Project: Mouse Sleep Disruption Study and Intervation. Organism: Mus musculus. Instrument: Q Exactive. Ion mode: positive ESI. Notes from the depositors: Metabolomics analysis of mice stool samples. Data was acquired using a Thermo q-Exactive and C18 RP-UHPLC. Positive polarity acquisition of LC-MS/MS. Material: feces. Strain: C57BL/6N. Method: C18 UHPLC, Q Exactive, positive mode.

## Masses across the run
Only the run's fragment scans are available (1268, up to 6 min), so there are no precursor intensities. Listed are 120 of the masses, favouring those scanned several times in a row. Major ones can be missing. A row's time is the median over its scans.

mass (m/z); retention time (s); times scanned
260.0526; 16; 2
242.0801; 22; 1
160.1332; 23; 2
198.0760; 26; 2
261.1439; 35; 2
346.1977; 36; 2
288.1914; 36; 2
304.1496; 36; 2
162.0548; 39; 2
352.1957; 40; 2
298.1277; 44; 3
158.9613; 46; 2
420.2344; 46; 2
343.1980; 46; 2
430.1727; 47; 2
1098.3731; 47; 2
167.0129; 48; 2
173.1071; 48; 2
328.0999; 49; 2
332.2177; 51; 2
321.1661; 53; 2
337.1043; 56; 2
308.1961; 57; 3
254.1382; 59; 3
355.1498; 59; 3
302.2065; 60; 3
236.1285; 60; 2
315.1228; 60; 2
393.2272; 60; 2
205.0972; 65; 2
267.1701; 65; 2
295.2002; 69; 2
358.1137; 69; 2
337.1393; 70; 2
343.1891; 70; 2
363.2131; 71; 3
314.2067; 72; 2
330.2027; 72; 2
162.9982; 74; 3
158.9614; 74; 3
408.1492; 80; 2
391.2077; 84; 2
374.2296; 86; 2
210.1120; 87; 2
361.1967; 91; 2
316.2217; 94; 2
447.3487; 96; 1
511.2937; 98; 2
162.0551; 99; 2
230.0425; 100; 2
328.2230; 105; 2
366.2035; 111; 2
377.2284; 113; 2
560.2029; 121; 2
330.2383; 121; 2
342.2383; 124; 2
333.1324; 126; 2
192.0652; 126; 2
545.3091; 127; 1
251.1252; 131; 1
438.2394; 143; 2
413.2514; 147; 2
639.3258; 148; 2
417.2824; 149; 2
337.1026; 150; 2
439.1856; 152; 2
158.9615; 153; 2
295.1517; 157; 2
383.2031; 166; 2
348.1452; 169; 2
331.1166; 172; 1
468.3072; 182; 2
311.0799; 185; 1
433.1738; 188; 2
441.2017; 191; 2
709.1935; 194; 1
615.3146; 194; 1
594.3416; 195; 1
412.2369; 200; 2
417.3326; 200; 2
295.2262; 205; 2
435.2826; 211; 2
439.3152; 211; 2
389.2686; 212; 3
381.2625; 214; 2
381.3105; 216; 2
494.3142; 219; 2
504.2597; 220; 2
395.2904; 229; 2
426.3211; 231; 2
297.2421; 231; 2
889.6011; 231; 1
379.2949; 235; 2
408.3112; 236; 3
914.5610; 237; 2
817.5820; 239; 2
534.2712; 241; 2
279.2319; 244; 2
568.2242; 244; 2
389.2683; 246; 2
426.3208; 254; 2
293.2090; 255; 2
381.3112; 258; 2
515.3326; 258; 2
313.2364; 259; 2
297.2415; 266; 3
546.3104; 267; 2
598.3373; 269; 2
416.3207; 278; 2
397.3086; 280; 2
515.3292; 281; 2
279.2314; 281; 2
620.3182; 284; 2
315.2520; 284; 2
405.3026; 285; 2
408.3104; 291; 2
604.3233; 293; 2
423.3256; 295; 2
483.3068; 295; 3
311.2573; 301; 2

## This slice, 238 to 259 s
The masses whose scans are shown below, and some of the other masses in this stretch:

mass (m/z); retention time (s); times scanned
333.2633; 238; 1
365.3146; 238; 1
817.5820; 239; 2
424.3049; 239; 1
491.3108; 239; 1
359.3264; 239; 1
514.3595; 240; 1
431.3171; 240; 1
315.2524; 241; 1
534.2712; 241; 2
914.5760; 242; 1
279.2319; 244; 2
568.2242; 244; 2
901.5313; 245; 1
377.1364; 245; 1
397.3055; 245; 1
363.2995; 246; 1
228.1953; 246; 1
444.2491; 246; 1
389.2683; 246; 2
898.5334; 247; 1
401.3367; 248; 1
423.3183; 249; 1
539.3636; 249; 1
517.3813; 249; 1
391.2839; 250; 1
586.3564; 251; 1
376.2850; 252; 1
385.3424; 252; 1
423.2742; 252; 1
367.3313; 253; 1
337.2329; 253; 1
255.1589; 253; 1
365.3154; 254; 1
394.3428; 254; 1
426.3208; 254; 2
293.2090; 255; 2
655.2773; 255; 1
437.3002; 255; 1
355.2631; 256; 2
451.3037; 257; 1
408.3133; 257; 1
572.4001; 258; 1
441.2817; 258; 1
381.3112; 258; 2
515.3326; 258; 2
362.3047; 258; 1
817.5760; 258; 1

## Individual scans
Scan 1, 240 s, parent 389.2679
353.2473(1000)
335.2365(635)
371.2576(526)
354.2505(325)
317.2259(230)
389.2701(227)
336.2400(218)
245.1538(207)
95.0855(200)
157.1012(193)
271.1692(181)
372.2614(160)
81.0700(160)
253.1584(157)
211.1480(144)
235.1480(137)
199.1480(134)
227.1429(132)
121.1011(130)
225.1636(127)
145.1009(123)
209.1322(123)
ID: Ion formula C24H37O4+; adduct and structure open. Confidence 1.00. Likely class: Steroids and steroid derivatives.
Fragment ions:
- 81.0700 = C6H9+
- 95.0855 = C7H11+
- 121.1011 = C9H13+
- 145.1009 = C11H13+
- 157.1012 = C12H13+
- 199.1480 = C15H19+ (loss of C9H18O4)
- 209.1322 = C16H17+
- 211.1480 = C16H19+ (loss of C8H18O4)
- 225.1636 = C17H21+ (loss of C7H16O4)
- 227.1429 = C16H19O+ (loss of C8H18O3)
- 245.1538 = C16H21O2+ (loss of C8H16O2)
- 271.1692 = C18H23O2+ (loss of C6H14O2)
- 317.2259 = C24H29+
- 335.2365 = C24H31O+ (loss of 3 H2O)
- 353.2473 = C24H33O2+ (loss of 2 H2O)
- 371.2576 = C24H35O3+ (loss of H2O)
- 389.2701 = C24H37O4+ (precursor)

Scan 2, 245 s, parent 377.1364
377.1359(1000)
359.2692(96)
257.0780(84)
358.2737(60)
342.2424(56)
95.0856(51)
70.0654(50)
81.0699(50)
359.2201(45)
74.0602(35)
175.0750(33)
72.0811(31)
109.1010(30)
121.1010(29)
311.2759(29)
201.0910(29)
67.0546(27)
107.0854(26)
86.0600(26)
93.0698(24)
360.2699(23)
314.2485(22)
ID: By mass alone: 121.1010 C9H13+, 109.1010 C8H13+, 107.0854 C8H11+, 95.0856 C7H11+, 93.0698 C7H9+, 86.0600 C4H8NO+, 81.0699 C6H9+, 74.0602 C3H8NO+, 72.0811 C4H10N+, 70.0654 C4H8N+, 67.0546 C5H7+. Often a marker: 70.0654 (proline immonium); isomers are possible.

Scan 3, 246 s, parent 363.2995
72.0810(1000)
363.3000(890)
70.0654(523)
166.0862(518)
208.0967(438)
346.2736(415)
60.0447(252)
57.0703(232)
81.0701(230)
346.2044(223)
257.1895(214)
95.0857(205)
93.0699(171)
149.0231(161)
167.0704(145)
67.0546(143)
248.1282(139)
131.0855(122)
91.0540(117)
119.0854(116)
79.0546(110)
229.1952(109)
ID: Best ion formula, uncertain: C22H39N2O2+. Confidence 0.76.
Fragment ions:
- 57.0703 = C4H9+
- 60.0447 = C2H6NO+
- 67.0546 = C5H7+
- 70.0654 = C4H8N+
- 72.0810 = C4H10N+
- 79.0546 = C6H7+
- 81.0701 = C6H9+
- 91.0540 = C7H7+
- 93.0699 = C7H9+
- 95.0857 = C7H11+
- 119.0854 = C9H11+
- 131.0855 = C10H11+
- 166.0862 = C9H12NO2+ (loss of C13H27N)
- 229.1952 = C17H25+ (loss of C5H14N2O2)
- 346.2736 = C22H36NO2+ (loss of NH3)
- 363.3000 = C22H39N2O2+ (precursor)

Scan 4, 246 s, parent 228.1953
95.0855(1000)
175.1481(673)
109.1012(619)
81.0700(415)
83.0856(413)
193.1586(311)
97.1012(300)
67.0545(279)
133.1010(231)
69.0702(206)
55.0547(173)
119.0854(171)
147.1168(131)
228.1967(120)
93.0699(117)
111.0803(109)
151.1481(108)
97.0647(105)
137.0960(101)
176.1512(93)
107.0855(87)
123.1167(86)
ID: Ion formula C13H26NO2+; adduct and structure open. Confidence 1.00.
Fragment ions:
- 55.0547 = C4H7+ (loss of C9H19NO2)
- 67.0545 = C5H7+ (loss of C8H19NO2)
- 69.0702 = C5H9+ (loss of C8H17NO2)
- 81.0700 = C6H9+ (loss of C7H17NO2)
- 83.0856 = C6H11+ (loss of C7H15NO2)
- 93.0699 = C7H9+
- 95.0855 = C7H11+ (loss of C6H15NO2)
- 97.0647 = C6H9O+ (loss of C7H17NO)
- 97.1012 = C7H13+ (loss of C6H13NO2)
- 107.0855 = C8H11+
- 109.1012 = C8H13+ (loss of C5H13NO2)
- 111.0803 = C7H11O+ (loss of C6H15NO)
- 119.0854 = C9H11+
- 123.1167 = C9H15+ (loss of C4H11NO2)
- 133.1010 = C10H13+
- 147.1168 = C11H15+
- 151.1481 = C11H19+ (loss of C2H7NO2)
- 175.1481 = C13H19+ (loss of 2 H2O + NH3)
- 193.1586 = C13H21O+ (loss of H2O + NH3)
- 228.1967 = C13H26NO2+ (precursor)

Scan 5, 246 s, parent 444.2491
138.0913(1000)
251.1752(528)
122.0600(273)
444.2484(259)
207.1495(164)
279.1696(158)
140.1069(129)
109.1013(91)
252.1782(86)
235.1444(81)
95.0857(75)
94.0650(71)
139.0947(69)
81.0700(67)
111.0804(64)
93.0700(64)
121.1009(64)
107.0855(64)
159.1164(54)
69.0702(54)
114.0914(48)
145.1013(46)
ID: By mass alone: 159.1164 C12H15+, 121.1009 C9H13+, 109.1013 C8H13+, 107.0855 C8H11+, 95.0857 C7H11+, 94.0650 C6H8N+, 93.0700 C7H9+, 81.0700 C6H9+, 69.0702 C5H9+. Candidate ion formulas, none certain: C24H34N3O5+, score 0.29.

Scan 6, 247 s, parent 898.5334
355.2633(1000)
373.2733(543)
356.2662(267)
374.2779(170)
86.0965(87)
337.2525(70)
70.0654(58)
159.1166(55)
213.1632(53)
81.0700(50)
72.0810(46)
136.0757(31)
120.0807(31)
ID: By mass alone: 159.1166 C12H15+, 86.0965 C5H12N+, 70.0654 C4H8N+.

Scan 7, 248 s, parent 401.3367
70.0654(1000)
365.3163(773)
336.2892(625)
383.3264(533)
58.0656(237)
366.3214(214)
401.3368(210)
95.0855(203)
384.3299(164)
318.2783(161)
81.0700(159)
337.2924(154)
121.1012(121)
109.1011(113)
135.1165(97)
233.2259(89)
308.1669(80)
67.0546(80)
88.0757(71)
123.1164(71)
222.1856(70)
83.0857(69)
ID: C22H45N2O4+; most likely C22H44N2O4 as [M+H]+. No structure assigned. Confidence 0.96.
Fragment ions:
- 58.0656 = C3H8N+
- 67.0546 = C5H7+
- 70.0654 = C4H8N+
- 81.0700 = C6H9+
- 83.0857 = C6H11+
- 88.0757 = C4H10NO+
- 95.0855 = C7H11+
- 109.1011 = C8H13+
- 121.1012 = C9H13+
- 123.1164 = C9H15+
- 135.1165 = C10H15+
- 318.2783 = C21H36NO+
- 336.2892 = C21H38NO2+
- 365.3163 = C22H41N2O2+ (loss of 2 H2O)
- 383.3264 = C22H43N2O3+ (loss of H2O)
- 401.3368 = C22H45N2O4+ (precursor)

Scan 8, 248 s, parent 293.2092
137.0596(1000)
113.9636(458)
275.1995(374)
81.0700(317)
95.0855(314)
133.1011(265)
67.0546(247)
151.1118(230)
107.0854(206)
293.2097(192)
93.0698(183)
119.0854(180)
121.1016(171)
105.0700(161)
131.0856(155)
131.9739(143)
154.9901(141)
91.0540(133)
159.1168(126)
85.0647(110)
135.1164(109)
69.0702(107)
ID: Best ion formula, uncertain: C18H29O3+. Confidence 0.78.
Fragment ions:
- 67.0546 = C5H7+
- 69.0702 = C5H9+
- 81.0700 = C6H9+
- 85.0647 = C5H9O+
- 91.0540 = C7H7+
- 93.0698 = C7H9+
- 95.0855 = C7H11+ (loss of C11H18O3)
- 105.0700 = C8H9+ (loss of C10H20O3)
- 107.0854 = C8H11+ (loss of C10H18O3)
- 119.0854 = C9H11+ (loss of C9H18O3)
- 121.1016 = C9H13+ (loss of C9H16O3)
- 131.0856 = C10H11+ (loss of C8H18O3)
- 133.1011 = C10H13+ (loss of C8H16O3)
- 135.1164 = C10H15+ (loss of C8H14O3)
- 137.0596 = C8H9O2+ (loss of C10H20O)
- 151.1118 = C10H15O+ (loss of C8H14O2)
- 159.1168 = C12H15+ (loss of C6H14O3)
- 275.1995 = C18H27O2+ (loss of H2O)
- 293.2097 = C18H29O3+ (precursor)

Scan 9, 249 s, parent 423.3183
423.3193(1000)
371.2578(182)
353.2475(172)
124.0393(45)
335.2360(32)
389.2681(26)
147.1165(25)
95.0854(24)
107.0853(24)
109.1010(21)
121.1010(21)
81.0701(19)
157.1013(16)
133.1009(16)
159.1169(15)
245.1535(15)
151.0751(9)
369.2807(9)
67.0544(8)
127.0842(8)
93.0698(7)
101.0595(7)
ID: Elutes with scan 7, and the two masses fit one molecule, C22H44N2O4, as [M+H]+ there and [M+Na]+ here. From this scan alone: By mass alone: 159.1169 C12H15+, 157.1013 C12H13+, 147.1165 C11H15+, 133.1009 C10H13+, 121.1010 C9H13+, 109.1010 C8H13+, 107.0853 C8H11+, 95.0854 C7H11+, 81.0701 C6H9+.

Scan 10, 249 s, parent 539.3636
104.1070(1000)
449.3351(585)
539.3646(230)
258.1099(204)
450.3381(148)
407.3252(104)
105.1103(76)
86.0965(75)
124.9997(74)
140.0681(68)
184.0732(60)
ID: By mass alone: 104.1070 C5H14NO+, 86.0965 C5H12N+. Often a marker: 104.1070 (choline); isomers are possible.

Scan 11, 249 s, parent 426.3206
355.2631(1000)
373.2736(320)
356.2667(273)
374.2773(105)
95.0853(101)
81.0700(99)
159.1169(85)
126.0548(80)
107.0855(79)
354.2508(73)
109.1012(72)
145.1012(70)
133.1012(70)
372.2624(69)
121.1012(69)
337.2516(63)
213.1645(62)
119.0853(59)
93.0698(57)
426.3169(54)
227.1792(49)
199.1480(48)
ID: [M+NH4]+ of C24H40O5. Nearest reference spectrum cholic acid, CC(CCC(=O)O)C1CCC2C3C(O)CC4CC(O)CCC4(C)C3CC(O)C12C; the fit is partial, so an isomer is as likely.
Fragment ions:
- 81.0700 = C6H9+
- 93.0698 = C7H9+
- 95.0853 = C7H11+
- 107.0855 = C8H11+
- 119.0853 = C9H11+
- 121.1012 = C9H13+
- 133.1012 = C10H13+
- 145.1012 = C11H13+
- 159.1169 = C12H15+
- 199.1480 = C15H19+
- 213.1645 = C16H21+
- 227.1792 = C17H23+
- 337.2516 = C24H33O+
- 355.2631 = C24H35O2+
- 373.2736 = C24H37O3+ (loss of 2 H2O + NH3)
- 426.3169 = C24H44NO5+ (precursor)

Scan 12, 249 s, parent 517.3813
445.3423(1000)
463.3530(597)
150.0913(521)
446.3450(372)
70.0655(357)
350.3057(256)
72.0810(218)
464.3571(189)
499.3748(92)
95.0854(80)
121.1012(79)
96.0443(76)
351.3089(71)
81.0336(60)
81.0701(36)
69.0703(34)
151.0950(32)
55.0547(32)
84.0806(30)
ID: By mass alone: 121.1012 C9H13+, 95.0854 C7H11+, 72.0810 C4H10N+, 70.0655 C4H8N+. Often a marker: 70.0655 (proline immonium); isomers are possible.

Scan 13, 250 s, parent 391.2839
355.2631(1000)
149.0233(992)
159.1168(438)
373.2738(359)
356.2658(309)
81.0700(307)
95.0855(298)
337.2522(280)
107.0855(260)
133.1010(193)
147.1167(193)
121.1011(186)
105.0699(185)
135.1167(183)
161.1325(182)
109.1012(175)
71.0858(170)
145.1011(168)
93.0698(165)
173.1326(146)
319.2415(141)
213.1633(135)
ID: Ion formula C24H39O4+; adduct and structure open. Confidence 1.00.
Fragment ions:
- 71.0858 = C5H11+
- 81.0700 = C6H9+
- 93.0698 = C7H9+
- 95.0855 = C7H11+
- 105.0699 = C8H9+
- 107.0855 = C8H11+
- 109.1012 = C8H13+
- 121.1011 = C9H13+
- 133.1010 = C10H13+
- 135.1167 = C10H15+
- 145.1011 = C11H13+
- 147.1167 = C11H15+
- 149.0233 = C8H5O3+
- 159.1168 = C12H15+
- 161.1325 = C12H17+
- 173.1326 = C13H17+
- 213.1633 = C16H21+ (loss of C8H18O4)
- 319.2415 = C24H31+
- 337.2522 = C24H33O+ (loss of 3 H2O)
- 355.2631 = C24H35O2+ (loss of 2 H2O)
- 373.2738 = C24H37O3+ (loss of H2O)

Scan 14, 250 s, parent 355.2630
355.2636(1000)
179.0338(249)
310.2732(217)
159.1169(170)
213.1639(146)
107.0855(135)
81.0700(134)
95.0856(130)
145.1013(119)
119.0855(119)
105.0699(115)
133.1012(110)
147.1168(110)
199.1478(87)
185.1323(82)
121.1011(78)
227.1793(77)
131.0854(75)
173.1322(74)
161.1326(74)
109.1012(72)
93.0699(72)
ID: Ion formula C24H35O2+; adduct and structure open. Possibly formed in the source. Confidence 0.94.
Fragment ions:
- 81.0700 = C6H9+
- 93.0699 = C7H9+
- 95.0856 = C7H11+
- 105.0699 = C8H9+
- 107.0855 = C8H11+
- 109.1012 = C8H13+
- 119.0855 = C9H11+
- 121.1011 = C9H13+
- 131.0854 = C10H11+
- 133.1012 = C10H13+
- 145.1013 = C11H13+
- 147.1168 = C11H15+
- 159.1169 = C12H15+ (loss of C12H20O2)
- 161.1326 = C12H17+ (loss of C12H18O2)
- 173.1322 = C13H17+ (loss of C11H18O2)
- 185.1323 = C14H17+ (loss of C10H18O2)
- 199.1478 = C15H19+ (loss of C9H16O2)
- 213.1639 = C16H21+ (loss of C8H14O2)
- 227.1793 = C17H23+ (loss of C7H12O2)
- 355.2636 = C24H35O2+ (precursor)

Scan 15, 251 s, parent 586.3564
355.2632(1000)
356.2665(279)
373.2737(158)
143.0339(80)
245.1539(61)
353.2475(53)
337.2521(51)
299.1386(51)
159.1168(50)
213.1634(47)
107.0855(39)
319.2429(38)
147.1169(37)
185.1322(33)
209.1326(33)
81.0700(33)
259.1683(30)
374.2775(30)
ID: C30H52NO10+; most likely C30H48O10 as [M+NH4]+. No structure assigned. Much of the strong signal is not assigned to this ion.

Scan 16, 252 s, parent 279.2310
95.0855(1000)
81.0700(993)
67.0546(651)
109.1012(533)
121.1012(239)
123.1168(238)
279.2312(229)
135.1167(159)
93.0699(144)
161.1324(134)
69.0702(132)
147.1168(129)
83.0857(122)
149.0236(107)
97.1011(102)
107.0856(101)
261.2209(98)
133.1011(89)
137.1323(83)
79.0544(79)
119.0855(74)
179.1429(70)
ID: Ion formula C18H31O2+; adduct and structure open. Confidence 1.00.
Fragment ions:
- 67.0546 = C5H7+
- 69.0702 = C5H9+
- 79.0544 = C6H7+
- 81.0700 = C6H9+ (loss of C12H22O2)
- 83.0857 = C6H11+ (loss of C12H20O2)
- 93.0699 = C7H9+ (loss of C11H22O2)
- 95.0855 = C7H11+ (loss of C11H20O2)
- 97.1011 = C7H13+ (loss of C11H18O2)
- 107.0856 = C8H11+ (loss of C10H20O2)
- 109.1012 = C8H13+ (loss of C10H18O2)
- 119.0855 = C9H11+ (loss of C9H20O2)
- 121.1012 = C9H13+ (loss of C9H18O2)
- 123.1168 = C9H15+ (loss of C9H16O2)
- 133.1011 = C10H13+ (loss of C8H18O2)
- 135.1167 = C10H15+ (loss of C8H16O2)
- 137.1323 = C10H17+ (loss of C8H14O2)
- 147.1168 = C11H15+ (loss of C7H16O2)
- 161.1324 = C12H17+ (loss of C6H14O2)
- 179.1429 = C12H19O+ (loss of C6H12O)
- 261.2209 = C18H29O+ (loss of H2O)
- 279.2312 = C18H31O2+ (precursor)

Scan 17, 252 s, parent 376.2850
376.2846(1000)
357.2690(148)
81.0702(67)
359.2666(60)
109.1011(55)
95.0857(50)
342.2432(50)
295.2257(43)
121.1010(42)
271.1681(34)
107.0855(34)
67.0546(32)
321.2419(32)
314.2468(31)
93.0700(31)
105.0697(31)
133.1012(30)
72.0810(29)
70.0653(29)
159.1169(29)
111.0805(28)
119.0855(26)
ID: Best ion formula, uncertain: C23H38NO3+. Confidence 0.70.
Fragment ions:
- 67.0546 = C5H7+
- 70.0653 = C4H8N+
- 72.0810 = C4H10N+
- 81.0702 = C6H9+
- 93.0700 = C7H9+
- 95.0857 = C7H11+
- 105.0697 = C8H9+
- 107.0855 = C8H11+
- 109.1011 = C8H13+
- 111.0805 = C7H11O+
- 119.0855 = C9H11+
- 121.1010 = C9H13+
- 133.1012 = C10H13+
- 159.1169 = C12H15+
- 295.2257 = C18H31O3+ (loss of C5H7N)
- 314.2468 = C21H32NO+ (loss of C2H6O2)
- 321.2419 = C20H33O3+ (loss of C3H5N)
- 342.2432 = C22H32NO2+
- 376.2846 = C23H38NO3+ (precursor)

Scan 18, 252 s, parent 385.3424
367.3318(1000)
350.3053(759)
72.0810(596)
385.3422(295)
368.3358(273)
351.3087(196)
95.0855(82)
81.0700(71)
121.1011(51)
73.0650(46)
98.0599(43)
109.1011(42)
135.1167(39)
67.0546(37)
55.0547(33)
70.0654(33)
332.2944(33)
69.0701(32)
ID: C22H45N2O3+; most likely C22H44N2O3 as [M+H]+. No structure assigned. Confidence 0.98.
Fragment ions:
- 72.0810 = C4H10N+
- 73.0650 = C4H9O+
- 81.0700 = C6H9+
- 95.0855 = C7H11+
- 98.0599 = C5H8NO+
- 109.1011 = C8H13+
- 121.1011 = C9H13+
- 350.3053 = C22H40NO2+ (loss of H2O + NH3)
- 367.3318 = C22H43N2O2+ (loss of H2O)
- 385.3422 = C22H45N2O3+ (precursor)

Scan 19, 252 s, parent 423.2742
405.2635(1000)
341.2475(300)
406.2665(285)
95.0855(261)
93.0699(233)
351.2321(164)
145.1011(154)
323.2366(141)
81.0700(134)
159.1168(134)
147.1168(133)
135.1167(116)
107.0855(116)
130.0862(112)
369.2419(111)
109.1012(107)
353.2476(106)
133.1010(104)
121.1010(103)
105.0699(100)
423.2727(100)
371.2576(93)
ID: C24H39O6+; most likely C24H38O6 as [M+H]+. No structure assigned. Confidence 0.95.
Fragment ions:
- 81.0700 = C6H9+
- 93.0699 = C7H9+
- 95.0855 = C7H11+
- 105.0699 = C8H9+
- 107.0855 = C8H11+
- 109.1012 = C8H13+
- 121.1010 = C9H13+
- 133.1010 = C10H13+
- 135.1167 = C10H15+
- 145.1011 = C11H13+
- 147.1168 = C11H15+
- 159.1168 = C12H15+
- 323.2366 = C23H31O+
- 341.2475 = C23H33O2+
- 351.2321 = C24H31O2+
- 369.2419 = C24H33O3+ (loss of 3 H2O)
- 405.2635 = C24H37O5+ (loss of H2O)
- 423.2727 = C24H39O6+ (precursor)

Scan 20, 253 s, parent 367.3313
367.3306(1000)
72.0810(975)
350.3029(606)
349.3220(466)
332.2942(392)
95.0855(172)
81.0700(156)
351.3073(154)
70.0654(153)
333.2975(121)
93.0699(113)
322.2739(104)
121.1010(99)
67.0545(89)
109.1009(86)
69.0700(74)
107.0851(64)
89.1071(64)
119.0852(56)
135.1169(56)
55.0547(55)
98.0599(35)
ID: Elutes with scan 18, and the two masses fit one molecule, C22H44N2O3, as [M+H]+ there and [M+H-H2O]+ here. The ion is then C22H43N2O2+.
Fragment ions:
- 55.0547 = C4H7+
- 67.0545 = C5H7+
- 69.0700 = C5H9+
- 70.0654 = C4H8N+
- 72.0810 = C4H10N+
- 81.0700 = C6H9+
- 89.1071 = C4H13N2+
- 93.0699 = C7H9+
- 95.0855 = C7H11+
- 107.0851 = C8H11+
- 109.1009 = C8H13+
- 119.0852 = C9H11+
- 121.1010 = C9H13+
- 135.1169 = C10H15+
- 322.2739 = C20H36NO2+ (loss of C2H7N)
- 332.2942 = C22H38NO+ (loss of H2O + NH3)
- 349.3220 = C22H41N2O+ (loss of H2O)
- 367.3306 = C22H43N2O2+ (precursor)

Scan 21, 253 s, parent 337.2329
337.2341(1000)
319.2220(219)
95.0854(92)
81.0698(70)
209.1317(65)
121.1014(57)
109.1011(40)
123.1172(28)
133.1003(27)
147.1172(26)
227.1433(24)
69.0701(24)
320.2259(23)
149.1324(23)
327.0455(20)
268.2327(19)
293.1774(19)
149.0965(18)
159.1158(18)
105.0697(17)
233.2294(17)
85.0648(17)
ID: C18H34NaO4+; most likely C18H34O4 as [M+Na]+. No structure assigned. This scan alone may not settle the call. Confidence 0.87.
Fragment ions:
- 69.0701 = C5H9+
- 81.0698 = C6H9+
- 85.0648 = C5H9O+
- 95.0854 = C7H11+
- 105.0697 = C8H9+
- 109.1011 = C8H13+
- 121.1014 = C9H13+
- 123.1172 = C9H15+
- 133.1003 = C10H13+
- 147.1172 = C11H15+
- 149.0965 = C10H13O+
- 149.1324 = C11H17+
- 159.1158 = C12H15+
- 337.2341 = C18H34NaO4+ (precursor)

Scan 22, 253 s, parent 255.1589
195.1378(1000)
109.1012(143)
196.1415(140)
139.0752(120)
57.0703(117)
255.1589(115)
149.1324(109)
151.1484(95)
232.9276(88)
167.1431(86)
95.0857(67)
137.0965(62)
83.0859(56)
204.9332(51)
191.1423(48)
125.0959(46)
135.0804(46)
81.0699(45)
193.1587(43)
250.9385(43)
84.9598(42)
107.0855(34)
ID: C14H23O4+; most likely C14H22O4 as [M+H]+. No structure assigned. Confidence 0.88.
Fragment ions:
- 57.0703 = C4H9+ (loss of C10H14O4)
- 81.0699 = C6H9+ (loss of C8H14O4)
- 83.0859 = C6H11+ (loss of C8H12O4)
- 95.0857 = C7H11+ (loss of C7H12O4)
- 109.1012 = C8H13+ (loss of C6H10O4)
- 125.0959 = C8H13O+ (loss of C6H10O3)
- 135.0804 = C9H11O+ (loss of C5H12O3)
- 137.0965 = C9H13O+ (loss of C5H10O3)
- 139.0752 = C8H11O2+ (loss of C6H12O2)
- 149.1324 = C11H17+ (loss of C3H6O4)
- 151.1484 = C11H19+ (loss of C3H4O4)
- 167.1431 = C11H19O+ (loss of C3H4O3)
- 191.1423 = C13H19O+ (loss of CH2O2 + H2O)
- 193.1587 = C13H21O+ (loss of CH2O3)
- 195.1378 = C12H19O2+ (loss of C2H4O2)
- 255.1589 = C14H23O4+ (precursor)

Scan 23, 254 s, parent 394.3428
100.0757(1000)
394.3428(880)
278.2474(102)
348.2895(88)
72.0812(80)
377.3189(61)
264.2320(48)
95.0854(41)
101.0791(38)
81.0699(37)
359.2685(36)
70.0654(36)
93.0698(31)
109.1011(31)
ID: C23H44N3O2+; most likely C23H43N3O2 as [M+H]+. No structure assigned. Confidence 0.93.
Chance of each structure for C23H43N3O2 [M+H]+:
- 15% CCCCCC=CCC=CCCCC(=O)NCCCCNCCCNC(C)=O (in silico)
- 85% something else
Fragment ions:
- 72.0812 = C4H10N+
- 95.0854 = C7H11+
- 100.0757 = C5H10NO+
- 264.2320 = C17H30NO+ (loss of C6H14N2O)
- 278.2474 = C18H32NO+ (loss of C5H12N2O)
- 348.2895 = C22H38NO2+ (loss of CH6N2)
- 394.3428 = C23H44N3O2+ (precursor)

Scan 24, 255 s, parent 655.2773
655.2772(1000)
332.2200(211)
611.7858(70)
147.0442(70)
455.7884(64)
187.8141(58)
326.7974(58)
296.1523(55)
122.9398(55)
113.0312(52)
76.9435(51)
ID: Best ion formula, uncertain: C36H39N4O8+. This scan alone may not settle the call.

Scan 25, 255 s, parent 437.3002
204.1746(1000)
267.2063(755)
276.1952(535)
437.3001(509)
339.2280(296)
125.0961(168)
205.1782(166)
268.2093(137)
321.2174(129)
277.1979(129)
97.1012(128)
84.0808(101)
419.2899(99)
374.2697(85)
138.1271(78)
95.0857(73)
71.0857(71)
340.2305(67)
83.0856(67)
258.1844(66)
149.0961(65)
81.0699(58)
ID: Best ion formula, uncertain: C24H41N2O5+. Confidence 0.64.
Fragment ions:
- 71.0857 = C5H11+
- 81.0699 = C6H9+
- 83.0856 = C6H11+
- 84.0808 = C5H10N+
- 95.0857 = C7H11+
- 97.1012 = C7H13+
- 125.0961 = C8H13O+
- 138.1271 = C9H16N+
- 149.0961 = C10H13O+
- 204.1746 = C14H22N+
- 258.1844 = C17H24NO+ (loss of C7H17NO4)
- 267.2063 = C15H27N2O2+ (loss of C9H14O3)
- 276.1952 = C17H26NO2+ (loss of C7H15NO3)
- 321.2174 = C18H29N2O3+ (loss of C6H12O2)
- 339.2280 = C18H31N2O4+ (loss of C6H10O)
- 374.2697 = C23H36NO3+ (loss of CH5NO2)
- 419.2899 = C24H39N2O4+ (loss of H2O)
- 437.3001 = C24H41N2O5+ (precursor)

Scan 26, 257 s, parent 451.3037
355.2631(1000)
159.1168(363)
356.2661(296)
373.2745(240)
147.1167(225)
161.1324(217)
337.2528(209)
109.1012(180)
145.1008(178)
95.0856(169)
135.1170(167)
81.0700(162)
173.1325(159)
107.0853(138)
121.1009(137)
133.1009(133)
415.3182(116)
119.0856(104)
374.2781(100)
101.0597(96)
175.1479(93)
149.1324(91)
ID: C26H43O6+; most likely C26H42O6 as [M+H]+. No structure assigned. Confidence 0.95.
Fragment ions:
- 81.0700 = C6H9+
- 95.0856 = C7H11+
- 101.0597 = C5H9O2+
- 107.0853 = C8H11+
- 109.1012 = C8H13+
- 119.0856 = C9H11+
- 121.1009 = C9H13+
- 133.1009 = C10H13+
- 135.1170 = C10H15+
- 145.1008 = C11H13+
- 147.1167 = C11H15+
- 149.1324 = C11H17+
- 159.1168 = C12H15+
- 161.1324 = C12H17+
- 173.1325 = C13H17+
- 175.1479 = C13H19+
- 337.2528 = C24H33O+
- 355.2631 = C24H35O2+
- 373.2745 = C24H37O3+ (loss of C2H6O3)

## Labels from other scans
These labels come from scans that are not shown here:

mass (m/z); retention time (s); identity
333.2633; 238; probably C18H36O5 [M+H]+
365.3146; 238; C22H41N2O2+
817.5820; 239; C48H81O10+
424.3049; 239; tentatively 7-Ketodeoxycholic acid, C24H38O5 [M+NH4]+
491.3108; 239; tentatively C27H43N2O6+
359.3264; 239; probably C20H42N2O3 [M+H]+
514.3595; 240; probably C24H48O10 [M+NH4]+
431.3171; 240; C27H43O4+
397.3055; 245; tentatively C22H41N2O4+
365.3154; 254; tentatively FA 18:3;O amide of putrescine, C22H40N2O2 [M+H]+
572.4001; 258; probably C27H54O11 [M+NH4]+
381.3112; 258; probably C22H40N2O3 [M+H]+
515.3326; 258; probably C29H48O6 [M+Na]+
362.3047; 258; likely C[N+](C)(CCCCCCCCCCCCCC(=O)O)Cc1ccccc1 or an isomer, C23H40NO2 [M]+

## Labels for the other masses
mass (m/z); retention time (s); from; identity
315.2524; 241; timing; probably [M+H-H2O]+ of the molecule that gives 333.2633 (C18H36O5)
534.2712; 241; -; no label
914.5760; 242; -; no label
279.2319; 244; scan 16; C18H31O2+
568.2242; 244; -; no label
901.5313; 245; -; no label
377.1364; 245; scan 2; no label
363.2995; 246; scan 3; tentatively C22H39N2O2+
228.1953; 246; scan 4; C13H26NO2+
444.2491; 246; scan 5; no label
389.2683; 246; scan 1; C24H37O4+
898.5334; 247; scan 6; no label
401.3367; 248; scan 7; probably C22H44N2O4 [M+H]+
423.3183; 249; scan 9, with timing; probably [M+Na]+ of the molecule that gives 401.3367 (C22H44N2O4)
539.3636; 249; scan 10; no label
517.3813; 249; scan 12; no label
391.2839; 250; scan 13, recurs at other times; C24H39O4+ (perhaps background, or a peak's tail)
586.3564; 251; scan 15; probably C30H48O10 [M+NH4]+ (the spectrum may be mixed)
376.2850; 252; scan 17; tentatively C23H38NO3+
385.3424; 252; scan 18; probably C22H44N2O3 [M+H]+
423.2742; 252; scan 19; probably C24H38O6 [M+H]+
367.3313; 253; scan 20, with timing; probably [M+H-H2O]+ of the molecule that gives 385.3424 (C22H44N2O3)
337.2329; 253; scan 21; probably C18H34O4 [M+Na]+
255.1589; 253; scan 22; probably C14H22O4 [M+H]+
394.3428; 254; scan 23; probably C23H43N3O2 [M+H]+
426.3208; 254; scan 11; tentatively cholic acid or an isomer, C24H40O5 [M+NH4]+
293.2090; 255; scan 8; tentatively C18H29O3+
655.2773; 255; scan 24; tentatively C36H39N4O8+
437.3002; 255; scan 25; tentatively C24H41N2O5+
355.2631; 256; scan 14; C24H35O2+
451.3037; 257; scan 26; probably C26H42O6 [M+H]+
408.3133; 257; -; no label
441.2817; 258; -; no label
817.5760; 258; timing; probably [2M+H]+ of the molecule that gives 426.3208 (tentatively cholic acid or an isomer)

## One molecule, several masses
- At 238 s, 2 masses probably come from one molecule, C18H36O5: 333.2633 [M+H]+ and 315.2524 [M+H-H2O]+.
- At 248 s, 2 masses probably come from one molecule, C22H44N2O4: 401.3367 [M+H]+ and 423.3183 [M+Na]+.
- At 252 s, 2 masses probably come from one molecule, C22H44N2O3: 385.3424 [M+H]+ and 367.3313 [M+H-H2O]+.
- At 254 s, 2 masses probably come from one molecule, tentatively cholic acid or an isomer (C24H40O5): 426.3208 [M+NH4]+ and 817.5760 [2M+H]+.